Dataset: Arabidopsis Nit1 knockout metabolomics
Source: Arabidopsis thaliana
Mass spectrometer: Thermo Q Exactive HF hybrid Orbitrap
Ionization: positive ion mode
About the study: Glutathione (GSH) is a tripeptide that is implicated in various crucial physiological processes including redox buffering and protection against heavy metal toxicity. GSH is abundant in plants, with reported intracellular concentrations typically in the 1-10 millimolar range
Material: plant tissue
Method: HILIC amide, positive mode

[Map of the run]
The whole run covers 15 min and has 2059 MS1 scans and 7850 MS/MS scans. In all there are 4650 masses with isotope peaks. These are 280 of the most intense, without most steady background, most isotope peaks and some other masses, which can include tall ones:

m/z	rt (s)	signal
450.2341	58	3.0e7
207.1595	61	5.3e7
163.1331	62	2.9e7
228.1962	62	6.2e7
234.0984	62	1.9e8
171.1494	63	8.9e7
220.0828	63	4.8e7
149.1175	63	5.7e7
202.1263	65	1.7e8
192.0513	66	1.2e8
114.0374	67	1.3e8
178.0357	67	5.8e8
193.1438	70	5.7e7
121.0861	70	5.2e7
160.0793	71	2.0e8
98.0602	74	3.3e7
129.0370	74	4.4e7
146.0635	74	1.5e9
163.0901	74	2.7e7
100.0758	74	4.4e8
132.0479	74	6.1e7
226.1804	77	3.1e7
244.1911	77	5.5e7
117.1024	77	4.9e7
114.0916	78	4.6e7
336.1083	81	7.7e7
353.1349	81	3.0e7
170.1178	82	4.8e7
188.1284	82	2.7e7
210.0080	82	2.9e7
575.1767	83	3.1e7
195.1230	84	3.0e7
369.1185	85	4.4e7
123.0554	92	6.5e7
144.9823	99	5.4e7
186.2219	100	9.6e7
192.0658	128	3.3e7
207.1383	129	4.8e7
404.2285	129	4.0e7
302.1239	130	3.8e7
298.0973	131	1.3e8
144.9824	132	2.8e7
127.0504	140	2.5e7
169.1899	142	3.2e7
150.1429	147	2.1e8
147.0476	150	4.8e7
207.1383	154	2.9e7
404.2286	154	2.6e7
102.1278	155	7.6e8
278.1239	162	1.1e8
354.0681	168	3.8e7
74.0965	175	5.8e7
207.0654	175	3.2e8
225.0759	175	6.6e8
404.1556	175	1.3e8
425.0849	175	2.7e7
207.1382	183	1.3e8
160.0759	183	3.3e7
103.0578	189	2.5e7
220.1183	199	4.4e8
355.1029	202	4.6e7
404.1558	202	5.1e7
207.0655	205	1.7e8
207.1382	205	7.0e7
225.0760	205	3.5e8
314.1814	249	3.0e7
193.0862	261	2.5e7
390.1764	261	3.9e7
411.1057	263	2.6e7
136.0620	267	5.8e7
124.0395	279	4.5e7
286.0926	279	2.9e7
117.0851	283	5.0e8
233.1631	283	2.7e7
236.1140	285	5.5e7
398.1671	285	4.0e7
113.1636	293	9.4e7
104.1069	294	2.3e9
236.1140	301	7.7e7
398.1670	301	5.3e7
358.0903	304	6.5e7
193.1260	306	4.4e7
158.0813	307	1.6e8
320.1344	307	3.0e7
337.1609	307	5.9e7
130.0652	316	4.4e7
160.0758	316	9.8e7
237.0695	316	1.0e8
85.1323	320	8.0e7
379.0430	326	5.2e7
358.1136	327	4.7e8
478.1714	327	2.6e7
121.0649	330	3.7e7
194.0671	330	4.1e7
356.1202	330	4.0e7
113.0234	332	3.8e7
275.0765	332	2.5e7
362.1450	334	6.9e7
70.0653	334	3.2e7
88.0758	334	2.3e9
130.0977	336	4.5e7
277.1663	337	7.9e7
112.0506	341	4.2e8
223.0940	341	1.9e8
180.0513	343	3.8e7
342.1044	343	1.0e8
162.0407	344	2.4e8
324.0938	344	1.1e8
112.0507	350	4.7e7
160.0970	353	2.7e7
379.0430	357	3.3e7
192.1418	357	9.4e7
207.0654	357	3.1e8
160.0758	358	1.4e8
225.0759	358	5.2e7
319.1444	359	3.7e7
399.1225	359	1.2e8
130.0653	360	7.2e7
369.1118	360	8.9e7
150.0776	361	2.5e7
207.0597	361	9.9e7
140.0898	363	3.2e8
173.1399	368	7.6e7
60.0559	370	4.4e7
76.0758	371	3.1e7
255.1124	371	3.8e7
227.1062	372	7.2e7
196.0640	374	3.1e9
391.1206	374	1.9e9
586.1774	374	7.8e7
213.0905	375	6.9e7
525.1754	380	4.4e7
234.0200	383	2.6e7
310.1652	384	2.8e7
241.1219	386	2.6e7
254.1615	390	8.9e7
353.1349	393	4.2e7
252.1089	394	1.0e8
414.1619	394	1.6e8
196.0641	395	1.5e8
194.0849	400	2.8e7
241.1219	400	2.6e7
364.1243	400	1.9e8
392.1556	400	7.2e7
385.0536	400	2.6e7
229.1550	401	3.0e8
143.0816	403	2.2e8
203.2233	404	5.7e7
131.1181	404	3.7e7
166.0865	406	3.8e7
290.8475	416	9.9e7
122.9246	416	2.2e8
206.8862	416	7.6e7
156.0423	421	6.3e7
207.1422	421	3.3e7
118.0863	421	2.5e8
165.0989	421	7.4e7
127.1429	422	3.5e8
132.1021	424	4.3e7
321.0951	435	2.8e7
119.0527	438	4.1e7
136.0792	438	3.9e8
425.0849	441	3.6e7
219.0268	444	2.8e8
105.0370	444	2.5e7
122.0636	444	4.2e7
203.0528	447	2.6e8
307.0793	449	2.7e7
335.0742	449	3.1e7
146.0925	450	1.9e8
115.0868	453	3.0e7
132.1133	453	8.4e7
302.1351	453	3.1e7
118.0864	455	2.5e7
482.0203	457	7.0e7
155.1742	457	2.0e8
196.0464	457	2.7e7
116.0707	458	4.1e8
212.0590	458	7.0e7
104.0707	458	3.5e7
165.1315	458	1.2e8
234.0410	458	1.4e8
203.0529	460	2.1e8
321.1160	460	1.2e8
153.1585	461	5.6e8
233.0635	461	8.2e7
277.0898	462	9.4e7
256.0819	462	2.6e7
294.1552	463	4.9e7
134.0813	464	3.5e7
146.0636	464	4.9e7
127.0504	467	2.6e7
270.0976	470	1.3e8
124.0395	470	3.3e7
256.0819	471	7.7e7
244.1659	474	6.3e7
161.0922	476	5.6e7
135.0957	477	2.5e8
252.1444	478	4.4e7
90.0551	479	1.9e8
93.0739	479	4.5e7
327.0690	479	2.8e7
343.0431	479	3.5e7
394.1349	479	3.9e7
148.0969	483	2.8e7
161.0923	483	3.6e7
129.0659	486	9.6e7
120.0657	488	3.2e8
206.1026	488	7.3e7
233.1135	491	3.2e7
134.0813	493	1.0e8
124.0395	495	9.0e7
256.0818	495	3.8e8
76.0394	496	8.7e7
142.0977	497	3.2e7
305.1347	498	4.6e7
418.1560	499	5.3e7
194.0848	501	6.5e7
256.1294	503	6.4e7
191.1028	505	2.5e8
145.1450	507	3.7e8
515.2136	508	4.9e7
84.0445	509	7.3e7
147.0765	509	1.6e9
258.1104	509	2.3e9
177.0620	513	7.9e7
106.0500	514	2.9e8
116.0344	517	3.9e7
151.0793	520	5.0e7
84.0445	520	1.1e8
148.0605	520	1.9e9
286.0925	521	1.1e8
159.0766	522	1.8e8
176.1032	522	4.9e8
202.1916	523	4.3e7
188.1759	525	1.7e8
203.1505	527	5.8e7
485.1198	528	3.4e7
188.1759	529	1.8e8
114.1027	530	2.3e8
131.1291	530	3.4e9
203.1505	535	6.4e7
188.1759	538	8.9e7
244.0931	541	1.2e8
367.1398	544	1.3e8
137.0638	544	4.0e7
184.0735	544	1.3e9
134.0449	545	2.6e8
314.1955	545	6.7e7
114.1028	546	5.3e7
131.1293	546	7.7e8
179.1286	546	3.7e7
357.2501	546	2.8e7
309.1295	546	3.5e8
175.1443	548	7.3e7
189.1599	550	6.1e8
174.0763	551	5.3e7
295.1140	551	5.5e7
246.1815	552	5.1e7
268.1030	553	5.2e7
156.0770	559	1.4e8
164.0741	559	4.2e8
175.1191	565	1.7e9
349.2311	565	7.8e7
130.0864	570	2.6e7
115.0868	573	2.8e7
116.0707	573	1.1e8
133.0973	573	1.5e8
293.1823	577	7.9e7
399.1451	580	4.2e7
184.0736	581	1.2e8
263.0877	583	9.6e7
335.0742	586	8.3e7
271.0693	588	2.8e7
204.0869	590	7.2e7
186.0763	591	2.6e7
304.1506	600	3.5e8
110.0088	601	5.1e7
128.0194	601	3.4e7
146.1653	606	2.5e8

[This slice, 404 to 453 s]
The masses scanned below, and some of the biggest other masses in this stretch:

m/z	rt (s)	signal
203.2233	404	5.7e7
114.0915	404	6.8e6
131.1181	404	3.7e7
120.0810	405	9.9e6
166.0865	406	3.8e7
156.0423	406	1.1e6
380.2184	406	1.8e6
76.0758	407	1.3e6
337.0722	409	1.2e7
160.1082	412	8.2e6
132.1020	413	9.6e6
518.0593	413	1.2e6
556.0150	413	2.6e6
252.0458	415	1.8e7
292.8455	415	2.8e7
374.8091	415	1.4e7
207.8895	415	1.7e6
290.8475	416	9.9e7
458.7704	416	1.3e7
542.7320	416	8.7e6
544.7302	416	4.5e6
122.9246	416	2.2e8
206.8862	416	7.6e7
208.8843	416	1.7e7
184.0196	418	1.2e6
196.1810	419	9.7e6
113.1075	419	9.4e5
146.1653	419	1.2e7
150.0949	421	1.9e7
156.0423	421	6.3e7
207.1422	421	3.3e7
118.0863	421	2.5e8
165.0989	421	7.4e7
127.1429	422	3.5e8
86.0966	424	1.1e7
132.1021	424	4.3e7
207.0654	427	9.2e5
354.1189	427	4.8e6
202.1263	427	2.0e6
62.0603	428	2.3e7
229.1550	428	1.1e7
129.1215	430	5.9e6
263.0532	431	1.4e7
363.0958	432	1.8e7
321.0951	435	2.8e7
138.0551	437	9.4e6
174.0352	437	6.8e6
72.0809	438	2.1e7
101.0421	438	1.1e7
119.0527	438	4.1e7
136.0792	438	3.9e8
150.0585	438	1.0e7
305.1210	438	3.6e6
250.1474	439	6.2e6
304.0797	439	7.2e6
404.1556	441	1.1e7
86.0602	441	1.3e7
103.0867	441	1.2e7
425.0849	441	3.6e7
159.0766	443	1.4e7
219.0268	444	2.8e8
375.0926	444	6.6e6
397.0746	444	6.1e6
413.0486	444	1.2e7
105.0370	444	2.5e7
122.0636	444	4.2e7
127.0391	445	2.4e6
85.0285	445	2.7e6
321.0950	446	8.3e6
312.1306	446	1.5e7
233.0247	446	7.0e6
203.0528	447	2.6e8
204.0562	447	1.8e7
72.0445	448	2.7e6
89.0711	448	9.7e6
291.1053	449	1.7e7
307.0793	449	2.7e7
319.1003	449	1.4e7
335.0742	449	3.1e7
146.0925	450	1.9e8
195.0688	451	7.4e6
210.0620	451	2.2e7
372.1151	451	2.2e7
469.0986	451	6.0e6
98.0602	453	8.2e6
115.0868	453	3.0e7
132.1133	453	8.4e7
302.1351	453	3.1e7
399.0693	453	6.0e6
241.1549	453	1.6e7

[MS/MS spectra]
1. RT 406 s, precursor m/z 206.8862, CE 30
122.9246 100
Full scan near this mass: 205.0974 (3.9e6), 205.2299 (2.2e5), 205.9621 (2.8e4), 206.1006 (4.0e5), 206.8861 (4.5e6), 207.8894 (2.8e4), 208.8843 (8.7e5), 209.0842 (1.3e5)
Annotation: Likely inorganic or metal-containing ion. This scan alone may not settle the call. (p = 0.78)

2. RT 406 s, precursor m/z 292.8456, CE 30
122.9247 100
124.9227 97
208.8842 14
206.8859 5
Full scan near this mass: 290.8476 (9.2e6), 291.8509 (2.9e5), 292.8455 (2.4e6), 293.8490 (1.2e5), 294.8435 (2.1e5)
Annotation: Likely inorganic or metal-containing ion. (p = 0.80)

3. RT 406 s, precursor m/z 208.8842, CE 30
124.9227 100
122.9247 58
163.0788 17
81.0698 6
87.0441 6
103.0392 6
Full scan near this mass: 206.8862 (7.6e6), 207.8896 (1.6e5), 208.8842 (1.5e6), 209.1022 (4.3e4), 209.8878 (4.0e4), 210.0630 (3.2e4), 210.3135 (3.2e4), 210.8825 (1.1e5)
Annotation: Likely inorganic or metal-containing ion. (p = 0.80)

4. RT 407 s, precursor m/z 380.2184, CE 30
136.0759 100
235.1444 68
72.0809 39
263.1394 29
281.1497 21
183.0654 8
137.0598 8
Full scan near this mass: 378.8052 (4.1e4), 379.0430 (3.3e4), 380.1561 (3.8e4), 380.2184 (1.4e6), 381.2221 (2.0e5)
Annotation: [M+H]+ of C19H29N3O5; a weak lead is Val-tyr-val, CC(C)C(N)C(=O)NC(Cc1ccc(O)cc1)C(=O)NC(C(=O)O)C(C)C or something close to it. (p = 0.60).
Peak assignments: 72.0809 C4H10N+ | 136.0759 C8H10NO+ | 137.0598 C8H9O2+ | 183.0654 C9H11O4+ (C10H19N3O lost) | 235.1444 C13H19N2O2+ (C6H11NO3 lost) | 263.1394 C14H19N2O3+ (C5H11NO2 lost) | 281.1497 C14H21N2O4+ (C5H9NO lost)

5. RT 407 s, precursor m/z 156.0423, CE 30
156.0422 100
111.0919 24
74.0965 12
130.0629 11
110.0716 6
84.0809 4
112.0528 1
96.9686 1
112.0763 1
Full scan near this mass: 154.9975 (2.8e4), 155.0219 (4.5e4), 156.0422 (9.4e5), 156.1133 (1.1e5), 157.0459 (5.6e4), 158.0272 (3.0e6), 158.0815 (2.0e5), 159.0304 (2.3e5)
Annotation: No confident match or formula.

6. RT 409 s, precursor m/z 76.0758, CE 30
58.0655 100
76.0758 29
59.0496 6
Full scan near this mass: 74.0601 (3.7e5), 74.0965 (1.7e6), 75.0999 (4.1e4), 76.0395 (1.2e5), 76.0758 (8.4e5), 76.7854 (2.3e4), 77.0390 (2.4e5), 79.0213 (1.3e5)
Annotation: Likely formula C3H9NO ([M+H]+, ion C3H10NO+). (p = 0.88). Class: Organonitrogen compounds.
Peak assignments: 58.0655 C3H8N+ (H2O lost) | 59.0496 C3H7O+ (NH3 lost) | 76.0758 C3H10NO+ (precursor)
Structure candidates for C3H9NO [M+H]+, most likely first: Trimethylamine N-oxide, C[N+](C)(C)[O-]: 0.37 | 1-Amino-2-propanol, CC(O)CN: 0.17 | Alaninol, CC(N)CO: 0.04 | other: 0.42

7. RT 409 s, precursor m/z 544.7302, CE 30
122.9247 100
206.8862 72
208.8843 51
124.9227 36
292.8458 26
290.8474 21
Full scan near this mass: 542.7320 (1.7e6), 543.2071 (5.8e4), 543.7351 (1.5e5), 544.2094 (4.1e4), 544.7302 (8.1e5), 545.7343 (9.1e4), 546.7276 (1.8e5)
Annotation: Likely inorganic or metal-containing ion. (p = 0.80)

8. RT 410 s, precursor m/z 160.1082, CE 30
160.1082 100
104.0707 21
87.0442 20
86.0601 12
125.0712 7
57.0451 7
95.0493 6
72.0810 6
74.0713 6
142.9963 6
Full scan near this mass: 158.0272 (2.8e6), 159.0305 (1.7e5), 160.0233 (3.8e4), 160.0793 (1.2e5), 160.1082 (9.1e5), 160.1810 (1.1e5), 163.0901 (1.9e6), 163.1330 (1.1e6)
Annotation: Likely 4-[(N'-methylcarbamimidoyl)amino]butanoic acid, CN=C(N)NCCCC(=O)O (C6H13N3O2, [M+H]+). (p = 0.74). Class: Carboxylic acids and derivatives.
Peak assignments: 57.0451 C2H5N2+ (C4H9NO2 lost) | 72.0810 C4H10N+ (C2H4N2O2 lost) | 86.0601 C4H8NO+ (C2H6N2O lost) | 87.0442 C4H7O2+ from *CCCC(=O)O | 104.0707 C4H10NO2+ from *NCCCC(=O)O | 125.0712 C6H9N2O+ (H2O + NH3 lost) | 160.1082 C6H14N3O2+ (precursor)
Structure candidates for C6H13N3O2 [M+H]+, most likely first: 4-[(N'-methylcarbamimidoyl)amino]butanoic acid, CN=C(N)NCCCC(=O)O: 0.74 | other: 0.26

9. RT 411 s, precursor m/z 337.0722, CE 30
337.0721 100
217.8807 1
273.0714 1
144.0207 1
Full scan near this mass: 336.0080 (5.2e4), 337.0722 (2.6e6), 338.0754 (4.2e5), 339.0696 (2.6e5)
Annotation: Composition C11H22KO7S+; not identified further. Another ion of the same compound would help confirm this.

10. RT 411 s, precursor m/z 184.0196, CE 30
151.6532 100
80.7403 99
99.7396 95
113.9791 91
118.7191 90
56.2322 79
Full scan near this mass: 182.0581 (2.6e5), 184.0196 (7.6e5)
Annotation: Composition C6H11KNOS+; not identified further. Another ion of the same compound would help confirm this.

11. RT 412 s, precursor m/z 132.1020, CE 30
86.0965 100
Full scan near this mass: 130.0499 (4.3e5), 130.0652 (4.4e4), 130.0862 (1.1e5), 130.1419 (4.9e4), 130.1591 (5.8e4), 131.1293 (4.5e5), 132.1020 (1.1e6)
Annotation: Likely formula C6H13NO2 ([M+H]+, ion C6H14NO2+). This scan alone may not settle the call. (p = 0.73).
Peak assignments: 86.0965 C5H12N+ (CH2O2 lost)
Structure candidates for C6H13NO2 [M+H]+, most likely first: Leucine, CC(C)CC(N)C(=O)O: 0.27 | Isoleucine, CCC(C)C(N)C(=O)O: 0.03 | other: 0.70

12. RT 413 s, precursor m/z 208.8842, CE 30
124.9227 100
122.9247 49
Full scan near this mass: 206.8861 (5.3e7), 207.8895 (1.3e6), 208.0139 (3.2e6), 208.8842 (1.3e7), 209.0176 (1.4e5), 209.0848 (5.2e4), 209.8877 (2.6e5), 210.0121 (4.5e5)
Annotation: Likely inorganic or metal-containing ion. This scan alone may not settle the call. (p = 0.78)

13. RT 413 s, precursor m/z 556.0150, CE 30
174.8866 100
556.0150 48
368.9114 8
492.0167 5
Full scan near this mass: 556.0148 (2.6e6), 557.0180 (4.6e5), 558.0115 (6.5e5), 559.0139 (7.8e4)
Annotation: Likely inorganic or metal-containing ion. (p = 0.80)

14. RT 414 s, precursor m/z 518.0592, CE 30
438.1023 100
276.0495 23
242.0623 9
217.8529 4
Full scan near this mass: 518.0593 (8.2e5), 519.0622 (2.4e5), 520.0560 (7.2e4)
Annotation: Losses from the precursor: SO3 to 438.1023.

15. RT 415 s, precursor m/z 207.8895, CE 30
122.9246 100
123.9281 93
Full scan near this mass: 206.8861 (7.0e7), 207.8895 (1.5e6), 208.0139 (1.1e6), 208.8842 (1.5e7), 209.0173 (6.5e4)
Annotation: Likely inorganic or metal-containing ion. This scan alone may not settle the call. (p = 0.78)

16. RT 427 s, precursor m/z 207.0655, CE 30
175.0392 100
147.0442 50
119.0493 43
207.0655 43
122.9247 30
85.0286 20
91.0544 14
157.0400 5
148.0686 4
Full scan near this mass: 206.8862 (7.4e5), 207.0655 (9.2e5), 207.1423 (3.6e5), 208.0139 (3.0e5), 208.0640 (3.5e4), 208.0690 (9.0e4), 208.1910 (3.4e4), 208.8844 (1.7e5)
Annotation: Composition C11H11O4+; not identified further. (p = 0.99).
Peak assignments: 85.0286 C4H5O2+ (C7H6O2 lost) | 91.0544 C7H7+ (C4H4O4 lost) | 119.0493 C8H7O+ (C3H4O3 lost) | 147.0442 C9H7O2+ (C2H4O2 lost) | 175.0392 C10H7O3+ (CH4O lost) | 207.0655 C11H11O4+ (precursor)

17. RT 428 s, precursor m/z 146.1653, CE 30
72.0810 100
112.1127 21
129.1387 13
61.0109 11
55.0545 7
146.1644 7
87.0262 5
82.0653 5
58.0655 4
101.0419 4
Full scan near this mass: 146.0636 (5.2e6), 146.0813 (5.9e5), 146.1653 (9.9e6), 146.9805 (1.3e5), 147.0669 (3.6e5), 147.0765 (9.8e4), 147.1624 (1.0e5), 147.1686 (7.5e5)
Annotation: Putatively spermidine (C7H19N3, [M+H]+): C(N)CCCNCCCN.
Peak assignments: 55.0545 C4H7+ | 58.0655 C3H8N+ (C4H12N2 lost) | 72.0810 C4H10N+ from *CCCCN | 129.1387 C7H17N2+ (NH3 lost) | 146.1644 C7H20N3+ (precursor)

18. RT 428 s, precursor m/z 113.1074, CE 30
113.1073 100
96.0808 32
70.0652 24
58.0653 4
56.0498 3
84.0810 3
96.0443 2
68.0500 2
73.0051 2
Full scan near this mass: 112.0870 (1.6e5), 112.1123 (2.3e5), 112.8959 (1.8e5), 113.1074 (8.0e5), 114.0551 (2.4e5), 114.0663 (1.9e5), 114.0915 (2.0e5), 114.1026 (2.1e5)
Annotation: Likely formula C6H12N2 ([M+H]+, ion C6H13N2+). (p = 0.94).
Peak assignments: 56.0498 C3H6N+ (C3H7N lost) | 58.0653 C3H8N+ (C3H5N lost) | 68.0500 C4H6N+ (C2H7N lost) | 70.0652 C4H8N+ (C2H5N lost) | 84.0810 C5H10N+ (CH3N lost) | 96.0808 C6H10N+ (NH3 lost) | 113.1073 C6H13N2+ (precursor)

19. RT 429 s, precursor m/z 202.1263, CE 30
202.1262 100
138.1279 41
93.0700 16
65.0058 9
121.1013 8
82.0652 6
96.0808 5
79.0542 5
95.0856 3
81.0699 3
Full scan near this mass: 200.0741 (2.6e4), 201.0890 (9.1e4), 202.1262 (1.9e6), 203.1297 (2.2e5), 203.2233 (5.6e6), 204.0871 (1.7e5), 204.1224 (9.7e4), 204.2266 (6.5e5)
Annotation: Level 3: C10H19NOS | [M+H]+ | 9-methanesulfinylnonanenitrile or isomer | CS(=O)CCCCCCCCC#N.
Peak assignments: 79.0542 C6H7+ | 81.0699 C6H9+ (C4H11NOS lost) | 82.0652 C5H8N+ (C5H12OS lost) | 93.0700 C7H9+ | 95.0856 C7H11+ (C3H9NOS lost) | 96.0808 C6H10N+ (C4H10OS lost) | 121.1013 C9H13+ | 138.1279 C9H16N+ (CH4OS lost) | 202.1262 C10H20NOS+ (precursor)

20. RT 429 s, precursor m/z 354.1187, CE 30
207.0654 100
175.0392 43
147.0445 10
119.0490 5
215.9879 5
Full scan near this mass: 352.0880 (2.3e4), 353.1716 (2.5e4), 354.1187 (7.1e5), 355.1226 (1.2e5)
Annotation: Composition C16H20NO8+; not identified further. (p = 1.00).
Peak assignments: 119.0490 C8H7O+ | 147.0445 C9H7O2+ | 175.0392 C10H7O3+ (C6H13NO5 lost) | 207.0654 C11H11O4+ (C5H9NO4 lost)

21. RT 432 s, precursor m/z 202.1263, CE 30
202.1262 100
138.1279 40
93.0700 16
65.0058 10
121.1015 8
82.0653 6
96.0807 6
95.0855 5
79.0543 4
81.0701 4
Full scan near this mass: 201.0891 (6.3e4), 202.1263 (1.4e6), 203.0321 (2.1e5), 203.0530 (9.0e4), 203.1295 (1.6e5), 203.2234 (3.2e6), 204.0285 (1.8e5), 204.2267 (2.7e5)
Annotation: [M+H]+ of 9-methanesulfinylnonanenitrile (C10H19NOS); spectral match. CS(=O)CCCCCCCCC#N. (Organosulfur compounds > Sulfoxides).
Peak assignments: 79.0543 C6H7+ | 81.0701 C6H9+ (C4H11NOS lost) | 82.0653 C5H8N+ from *CCCCC#N | 93.0700 C7H9+ | 95.0855 C7H11+ (C3H9NOS lost) | 96.0807 C6H10N+ from *CCCCCC#N | 121.1015 C9H13+ | 138.1279 C9H16N+ from *CCCCCCCCC#N | 202.1262 C10H20NOS+ (precursor)

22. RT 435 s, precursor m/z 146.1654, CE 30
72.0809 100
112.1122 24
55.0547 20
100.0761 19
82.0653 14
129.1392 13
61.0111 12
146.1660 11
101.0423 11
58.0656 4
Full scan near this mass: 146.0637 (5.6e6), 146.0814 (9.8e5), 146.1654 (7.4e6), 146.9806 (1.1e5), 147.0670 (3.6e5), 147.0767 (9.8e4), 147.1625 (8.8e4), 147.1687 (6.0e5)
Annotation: spermidine, NCCCCNCCCN or a close isomer (C7H19N3, [M+H]+). (p = 0.90). Class: Organonitrogen compounds.
Peak assignments: 55.0547 C4H7+ | 58.0656 C3H8N+ (C4H12N2 lost) | 72.0809 C4H10N+ (C3H10N2 lost) | 129.1392 C7H17N2+ (NH3 lost) | 146.1660 C7H20N3+ (precursor)
Structure candidates for C7H19N3 [M+H]+, most likely first: spermidine, NCCCCNCCCN: 0.45 | other: 0.55

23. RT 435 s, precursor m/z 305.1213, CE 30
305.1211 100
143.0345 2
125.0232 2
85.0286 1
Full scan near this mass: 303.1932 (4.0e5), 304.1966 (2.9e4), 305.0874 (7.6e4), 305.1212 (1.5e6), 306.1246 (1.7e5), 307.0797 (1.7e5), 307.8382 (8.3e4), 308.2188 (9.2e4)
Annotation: Likely formula C11H22O8 ([M+Na]+, ion C11H22NaO8+). Another ion of the same compound would help confirm this. (p = 0.92).
Peak assignments: 85.0286 C4H5O2+ | 125.0232 C6H5O3+ | 143.0345 C6H7O4+ | 305.1211 C11H22NaO8+ (precursor)

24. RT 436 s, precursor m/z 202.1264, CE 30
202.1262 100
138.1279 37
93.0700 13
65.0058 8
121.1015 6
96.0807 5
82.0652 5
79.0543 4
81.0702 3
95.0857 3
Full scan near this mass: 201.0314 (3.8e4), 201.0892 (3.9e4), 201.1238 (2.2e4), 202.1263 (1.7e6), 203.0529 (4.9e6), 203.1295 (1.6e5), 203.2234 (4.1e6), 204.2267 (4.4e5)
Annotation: Putatively 9-methanesulfinylnonanenitrile (C10H19NOS, [M+H]+): CS(=O)CCCCCCCCC#N. (Organosulfur compounds > Sulfoxides).
Peak assignments: 79.0543 C6H7+ | 81.0702 C6H9+ (C4H11NOS lost) | 82.0652 C5H8N+ from *CCCCC#N | 93.0700 C7H9+ | 95.0857 C7H11+ (C3H9NOS lost) | 96.0807 C6H10N+ from *CCCCCC#N | 121.1015 C9H13+ | 138.1279 C9H16N+ from *CCCCCCCCC#N | 202.1262 C10H20NOS+ (precursor)

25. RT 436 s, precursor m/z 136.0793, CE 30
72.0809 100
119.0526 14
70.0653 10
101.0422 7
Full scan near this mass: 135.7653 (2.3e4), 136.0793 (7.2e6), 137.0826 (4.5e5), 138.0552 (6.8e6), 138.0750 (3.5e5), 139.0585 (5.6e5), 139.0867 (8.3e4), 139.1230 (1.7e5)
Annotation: Composition C5H14NOS+; not identified further. (p = 1.00).
Peak assignments: 70.0653 C4H8N+ | 72.0809 C4H10N+ (CH4OS lost) | 101.0422 C5H9S+ (H2O + NH3 lost) | 119.0526 C5H11OS+ (NH3 lost)

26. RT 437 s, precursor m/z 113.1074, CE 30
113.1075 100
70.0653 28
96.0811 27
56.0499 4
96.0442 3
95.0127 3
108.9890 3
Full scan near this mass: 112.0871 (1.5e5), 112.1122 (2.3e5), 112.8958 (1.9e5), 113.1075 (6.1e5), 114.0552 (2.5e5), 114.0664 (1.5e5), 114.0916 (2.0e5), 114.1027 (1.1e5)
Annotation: Composition C6H13N2+; not identified further. (p = 1.00).
Peak assignments: 56.0499 C3H6N+ (C3H7N lost) | 70.0653 C4H8N+ (C2H5N lost) | 96.0811 C6H10N+ (NH3 lost) | 113.1075 C6H13N2+ (precursor)

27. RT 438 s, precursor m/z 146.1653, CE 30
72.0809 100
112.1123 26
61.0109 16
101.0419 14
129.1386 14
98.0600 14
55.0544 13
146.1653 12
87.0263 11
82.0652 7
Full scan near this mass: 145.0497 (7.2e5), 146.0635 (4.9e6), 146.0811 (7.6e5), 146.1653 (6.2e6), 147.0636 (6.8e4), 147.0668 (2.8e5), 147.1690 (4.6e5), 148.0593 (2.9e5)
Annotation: [M+H]+ of spermidine (C7H19N3); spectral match. NCCCCNCCCN. Belongs to Organic nitrogen compounds / Organonitrogen compounds.
Peak assignments: 55.0544 C4H7+ | 72.0809 C4H10N+ from *CCCCN | 129.1386 C7H17N2+ (NH3 lost) | 146.1653 C7H20N3+ (precursor)

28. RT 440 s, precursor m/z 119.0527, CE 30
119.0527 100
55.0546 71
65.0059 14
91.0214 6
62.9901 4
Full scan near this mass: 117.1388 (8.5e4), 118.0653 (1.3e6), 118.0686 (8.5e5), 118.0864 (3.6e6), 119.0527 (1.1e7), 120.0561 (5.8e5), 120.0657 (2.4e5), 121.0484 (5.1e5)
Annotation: Appears at about the same time as scan 25, which has this ion among its fragments, so it may be a piece broken off in the ion source. From this scan alone: Composition C5H11OS+; not identified further. (p = 1.00).
Peak assignments: 55.0546 C4H7+ (CH4OS lost) | 62.9901 CH3OS+ (C4H8 lost) | 65.0059 CH5OS+ (C4H6 lost) | 91.0214 C3H7OS+ (C2H4 lost) | 119.0527 C5H11OS+ (precursor)

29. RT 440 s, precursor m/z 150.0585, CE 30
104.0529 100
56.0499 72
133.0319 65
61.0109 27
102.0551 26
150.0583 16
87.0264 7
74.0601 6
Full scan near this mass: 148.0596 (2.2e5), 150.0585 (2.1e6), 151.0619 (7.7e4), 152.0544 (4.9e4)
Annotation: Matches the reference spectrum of Methionine. Formula C5H11NO2S, ion [M+H]+, structure C(CC(N)C(=O)O)SC. Compound class: Organic acids and derivatives > Carboxylic acids and derivatives.
Peak assignments: 56.0499 C3H6N+ (C2H6O2S lost) | 61.0109 C2H5S+ (C3H7NO2 lost) | 74.0601 C3H8NO+ (C2H4OS lost) | 87.0264 C4H7S+ (CH5NO2 lost) | 102.0551 C4H8NO2+ (CH4S lost) | 104.0529 C4H10NS+ (CH2O2 lost) | 133.0319 C5H9O2S+ (NH3 lost) | 150.0583 C5H12NO2S+ (precursor)

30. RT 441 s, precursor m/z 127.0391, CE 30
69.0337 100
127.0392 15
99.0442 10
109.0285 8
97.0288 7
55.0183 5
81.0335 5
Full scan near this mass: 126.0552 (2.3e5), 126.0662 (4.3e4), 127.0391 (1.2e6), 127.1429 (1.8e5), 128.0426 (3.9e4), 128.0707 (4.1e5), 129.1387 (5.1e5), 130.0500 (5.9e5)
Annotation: Composition C6H7O3+; not identified further. Possibly formed in the source. (p = 1.00).
Peak assignments: 55.0183 C3H3O+ (C3H4O2 lost) | 69.0337 C4H5O+ (C2H2O2 lost) | 81.0335 C5H5O+ (CH2O2 lost) | 97.0288 C5H5O2+ (CH2O lost) | 99.0442 C5H7O2+ (CO lost) | 109.0285 C6H5O2+ (H2O lost) | 127.0392 C6H7O3+ (precursor)

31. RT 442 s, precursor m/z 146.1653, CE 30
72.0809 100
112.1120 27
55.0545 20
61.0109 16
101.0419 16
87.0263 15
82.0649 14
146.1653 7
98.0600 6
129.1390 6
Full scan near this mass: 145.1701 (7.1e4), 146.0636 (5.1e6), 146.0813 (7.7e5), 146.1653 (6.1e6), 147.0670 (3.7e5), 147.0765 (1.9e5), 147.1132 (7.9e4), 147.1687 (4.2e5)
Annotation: Neutral formula C7H19N3 ([M+H]+); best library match spermidine, SMILES C(CCCN)NCCCN. Class: Organic nitrogen compounds / Organonitrogen compounds.
Peak assignments: 55.0545 C4H7+ | 72.0809 C4H10N+ from *CCCCN | 129.1390 C7H17N2+ (NH3 lost) | 146.1653 C7H20N3+ (precursor)

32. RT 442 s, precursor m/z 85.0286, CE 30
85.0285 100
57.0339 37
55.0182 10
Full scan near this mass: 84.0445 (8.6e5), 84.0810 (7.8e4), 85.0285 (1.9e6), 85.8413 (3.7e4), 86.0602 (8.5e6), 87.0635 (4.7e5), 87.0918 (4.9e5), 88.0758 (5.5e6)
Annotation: Composition C4H5O2+; not identified further. Possibly formed in the source. (p = 1.00).
Peak assignments: 55.0182 C3H3O+ (CH2O lost) | 57.0339 C3H5O+ (CO lost) | 85.0285 C4H5O2+ (precursor)

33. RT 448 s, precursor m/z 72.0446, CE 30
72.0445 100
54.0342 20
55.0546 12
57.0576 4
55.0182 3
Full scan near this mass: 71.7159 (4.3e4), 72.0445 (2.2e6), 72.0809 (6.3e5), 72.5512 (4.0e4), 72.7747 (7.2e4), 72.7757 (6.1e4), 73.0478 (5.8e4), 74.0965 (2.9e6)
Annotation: Likely formula C3H5NO ([M+H]+, ion C3H6NO+). (p = 0.99).
Peak assignments: 54.0342 C3H4N+ (H2O lost) | 55.0182 C3H3O+ (NH3 lost) | 72.0445 C3H6NO+ (precursor)
Structure candidates for C3H5NO [M+H]+, most likely first: 1-iminopropan-2-one, CC(=O)C=N: 0.10 | 2-iminopropanal, CC(=N)C=O: 0.07 | 3-hydroxypropanonitrile, N#CCCO: 0.06 | 3-methyloxiran-2-imine, CC1OC1=N: 0.05 | other: 0.72

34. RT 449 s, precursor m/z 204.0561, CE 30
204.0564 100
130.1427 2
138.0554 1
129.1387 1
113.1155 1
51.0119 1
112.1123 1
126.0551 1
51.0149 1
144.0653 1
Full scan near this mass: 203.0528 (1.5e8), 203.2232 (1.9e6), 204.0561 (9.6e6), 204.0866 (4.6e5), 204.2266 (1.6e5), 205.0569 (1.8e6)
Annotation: Tentative composition C6H12NaO6+. The selected precursor is its M+1 isotope peak.

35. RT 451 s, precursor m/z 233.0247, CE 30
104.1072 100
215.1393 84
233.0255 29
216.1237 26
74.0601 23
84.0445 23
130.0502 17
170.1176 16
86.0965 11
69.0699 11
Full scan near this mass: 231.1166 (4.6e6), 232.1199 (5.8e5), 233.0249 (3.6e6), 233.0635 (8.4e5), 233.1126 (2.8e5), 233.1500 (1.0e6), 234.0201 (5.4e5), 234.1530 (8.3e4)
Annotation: Small ions: 130.0502 C5H8NO3+, 84.0445 C4H6NO+, 74.0601 C3H8NO+, 69.0699 C5H9+.

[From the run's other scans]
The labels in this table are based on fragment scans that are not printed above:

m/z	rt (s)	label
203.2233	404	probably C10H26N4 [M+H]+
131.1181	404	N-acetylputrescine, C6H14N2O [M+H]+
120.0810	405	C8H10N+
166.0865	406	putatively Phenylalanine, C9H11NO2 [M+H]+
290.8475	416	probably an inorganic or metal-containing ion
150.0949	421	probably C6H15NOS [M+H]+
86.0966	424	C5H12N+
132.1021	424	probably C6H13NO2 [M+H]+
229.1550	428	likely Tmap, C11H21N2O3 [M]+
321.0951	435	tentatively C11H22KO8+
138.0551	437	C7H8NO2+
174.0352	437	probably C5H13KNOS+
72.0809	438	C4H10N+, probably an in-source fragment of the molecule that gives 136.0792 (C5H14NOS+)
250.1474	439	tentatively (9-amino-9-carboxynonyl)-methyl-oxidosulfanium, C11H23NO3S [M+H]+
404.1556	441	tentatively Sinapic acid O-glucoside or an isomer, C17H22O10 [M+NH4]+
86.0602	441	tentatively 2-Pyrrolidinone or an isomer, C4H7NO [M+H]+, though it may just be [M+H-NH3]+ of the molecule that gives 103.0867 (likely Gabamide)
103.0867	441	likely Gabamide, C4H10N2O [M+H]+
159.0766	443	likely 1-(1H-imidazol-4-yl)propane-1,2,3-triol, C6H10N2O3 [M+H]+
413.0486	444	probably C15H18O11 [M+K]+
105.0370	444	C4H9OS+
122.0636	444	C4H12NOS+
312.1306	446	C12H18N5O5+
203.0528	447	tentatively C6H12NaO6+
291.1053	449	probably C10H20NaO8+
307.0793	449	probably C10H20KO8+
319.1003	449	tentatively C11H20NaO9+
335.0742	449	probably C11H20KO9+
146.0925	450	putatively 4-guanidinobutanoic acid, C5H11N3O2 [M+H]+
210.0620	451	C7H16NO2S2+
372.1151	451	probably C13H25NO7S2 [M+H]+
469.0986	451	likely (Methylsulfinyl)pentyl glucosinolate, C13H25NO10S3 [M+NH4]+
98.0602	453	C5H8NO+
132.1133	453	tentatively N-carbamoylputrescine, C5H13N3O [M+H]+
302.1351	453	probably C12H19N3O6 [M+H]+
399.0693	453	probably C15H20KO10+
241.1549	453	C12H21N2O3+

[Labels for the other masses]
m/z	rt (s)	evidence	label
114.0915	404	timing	probably [M+H-NH3]+ of the molecule that gives 131.1181 (N-acetylputrescine)
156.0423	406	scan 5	unassigned
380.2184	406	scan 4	tentatively Val-tyr-val or an isomer, C19H29N3O5 [M+H]+
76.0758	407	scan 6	probably C3H9NO [M+H]+
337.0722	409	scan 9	probably C11H22KO7S+
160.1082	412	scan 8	likely 4-[(N'-methylcarbamimidoyl)amino]butanoic acid, C6H13N3O2 [M+H]+
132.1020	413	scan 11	probably C6H13NO2 [M+H]+
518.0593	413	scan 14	unassigned
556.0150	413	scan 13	probably an inorganic or metal-containing ion
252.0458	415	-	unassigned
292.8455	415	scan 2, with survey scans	probably an isotope peak of 290.8475
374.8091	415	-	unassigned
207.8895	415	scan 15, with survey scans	probably an isotope peak of 206.8862
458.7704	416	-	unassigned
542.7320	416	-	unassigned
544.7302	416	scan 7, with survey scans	probably an isotope peak of 542.7320
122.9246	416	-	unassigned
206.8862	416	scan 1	probably an inorganic or metal-containing ion
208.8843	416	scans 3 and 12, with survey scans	probably an isotope peak of 206.8862
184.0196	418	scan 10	probably C6H11KNOS+
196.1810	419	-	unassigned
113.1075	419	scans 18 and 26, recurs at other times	probably C6H12N2 [M+H]+ (perhaps background, or a peak's tail)
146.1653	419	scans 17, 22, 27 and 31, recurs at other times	putatively spermidine, C7H19N3 [M+H]+ (perhaps background, or a peak's tail)
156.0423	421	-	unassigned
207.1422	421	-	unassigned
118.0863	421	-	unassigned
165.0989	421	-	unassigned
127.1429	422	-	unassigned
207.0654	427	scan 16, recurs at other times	C11H11O4+ (perhaps background, or a peak's tail)
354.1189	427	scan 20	C16H20NO8+
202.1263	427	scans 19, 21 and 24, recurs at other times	putatively 9-methanesulfinylnonanenitrile, C10H19NOS [M+H]+ (perhaps background, or a peak's tail)
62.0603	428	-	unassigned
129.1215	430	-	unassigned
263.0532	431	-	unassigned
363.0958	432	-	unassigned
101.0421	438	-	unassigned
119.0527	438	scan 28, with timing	C5H11OS+, probably an in-source fragment of the molecule that gives 136.0792 (C5H14NOS+)
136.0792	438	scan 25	C5H14NOS+
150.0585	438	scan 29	putatively Methionine, C5H11NO2S [M+H]+
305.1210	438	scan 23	probably C11H22O8 [M+Na]+
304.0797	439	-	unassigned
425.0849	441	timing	probably [M+K]+ of the molecule that gives 404.1556 (tentatively Sinapic acid O-glucoside or an isomer)
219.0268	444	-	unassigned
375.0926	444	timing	probably [M+H]+ of the molecule that gives 413.0486 (C15H18O11)
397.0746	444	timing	probably [M+Na]+ of the molecule that gives 413.0486 (C15H18O11)
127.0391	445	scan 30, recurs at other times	C6H7O3+ (perhaps background, or a peak's tail)
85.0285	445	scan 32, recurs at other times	C4H5O2+ (perhaps background, or a peak's tail)
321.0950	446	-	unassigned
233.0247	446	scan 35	unassigned
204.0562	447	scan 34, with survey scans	probably an isotope peak of 203.0528
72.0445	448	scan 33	probably C3H5NO [M+H]+
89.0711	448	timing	probably [M+NH4]+ of the molecule that gives 72.0445 (C3H5NO)
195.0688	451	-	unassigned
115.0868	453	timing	probably [M+H-NH3]+ of the molecule that gives 132.1133 (tentatively N-carbamoylputrescine)

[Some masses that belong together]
- At 404 s, 2 masses probably come from one molecule, N-acetylputrescine (C6H14N2O): 131.1181 [M+H]+ and 114.0915 [M+H-NH3]+.
- At 441 s, 2 masses probably come from one molecule, tentatively Sinapic acid O-glucoside or an isomer (C17H22O10): 404.1556 [M+NH4]+ and 425.0849 [M+K]+.
- At 444 s, 3 masses probably come from one molecule, C15H18O11: 413.0486 [M+K]+, 375.0926 [M+H]+ and 397.0746 [M+Na]+.
- At 448 s, 2 masses probably come from one molecule, C3H5NO: 72.0445 [M+H]+ and 89.0711 [M+NH4]+.
- At 453 s, 2 masses probably come from one molecule, tentatively N-carbamoylputrescine (C5H13N3O): 132.1133 [M+H]+ and 115.0868 [M+H-NH3]+.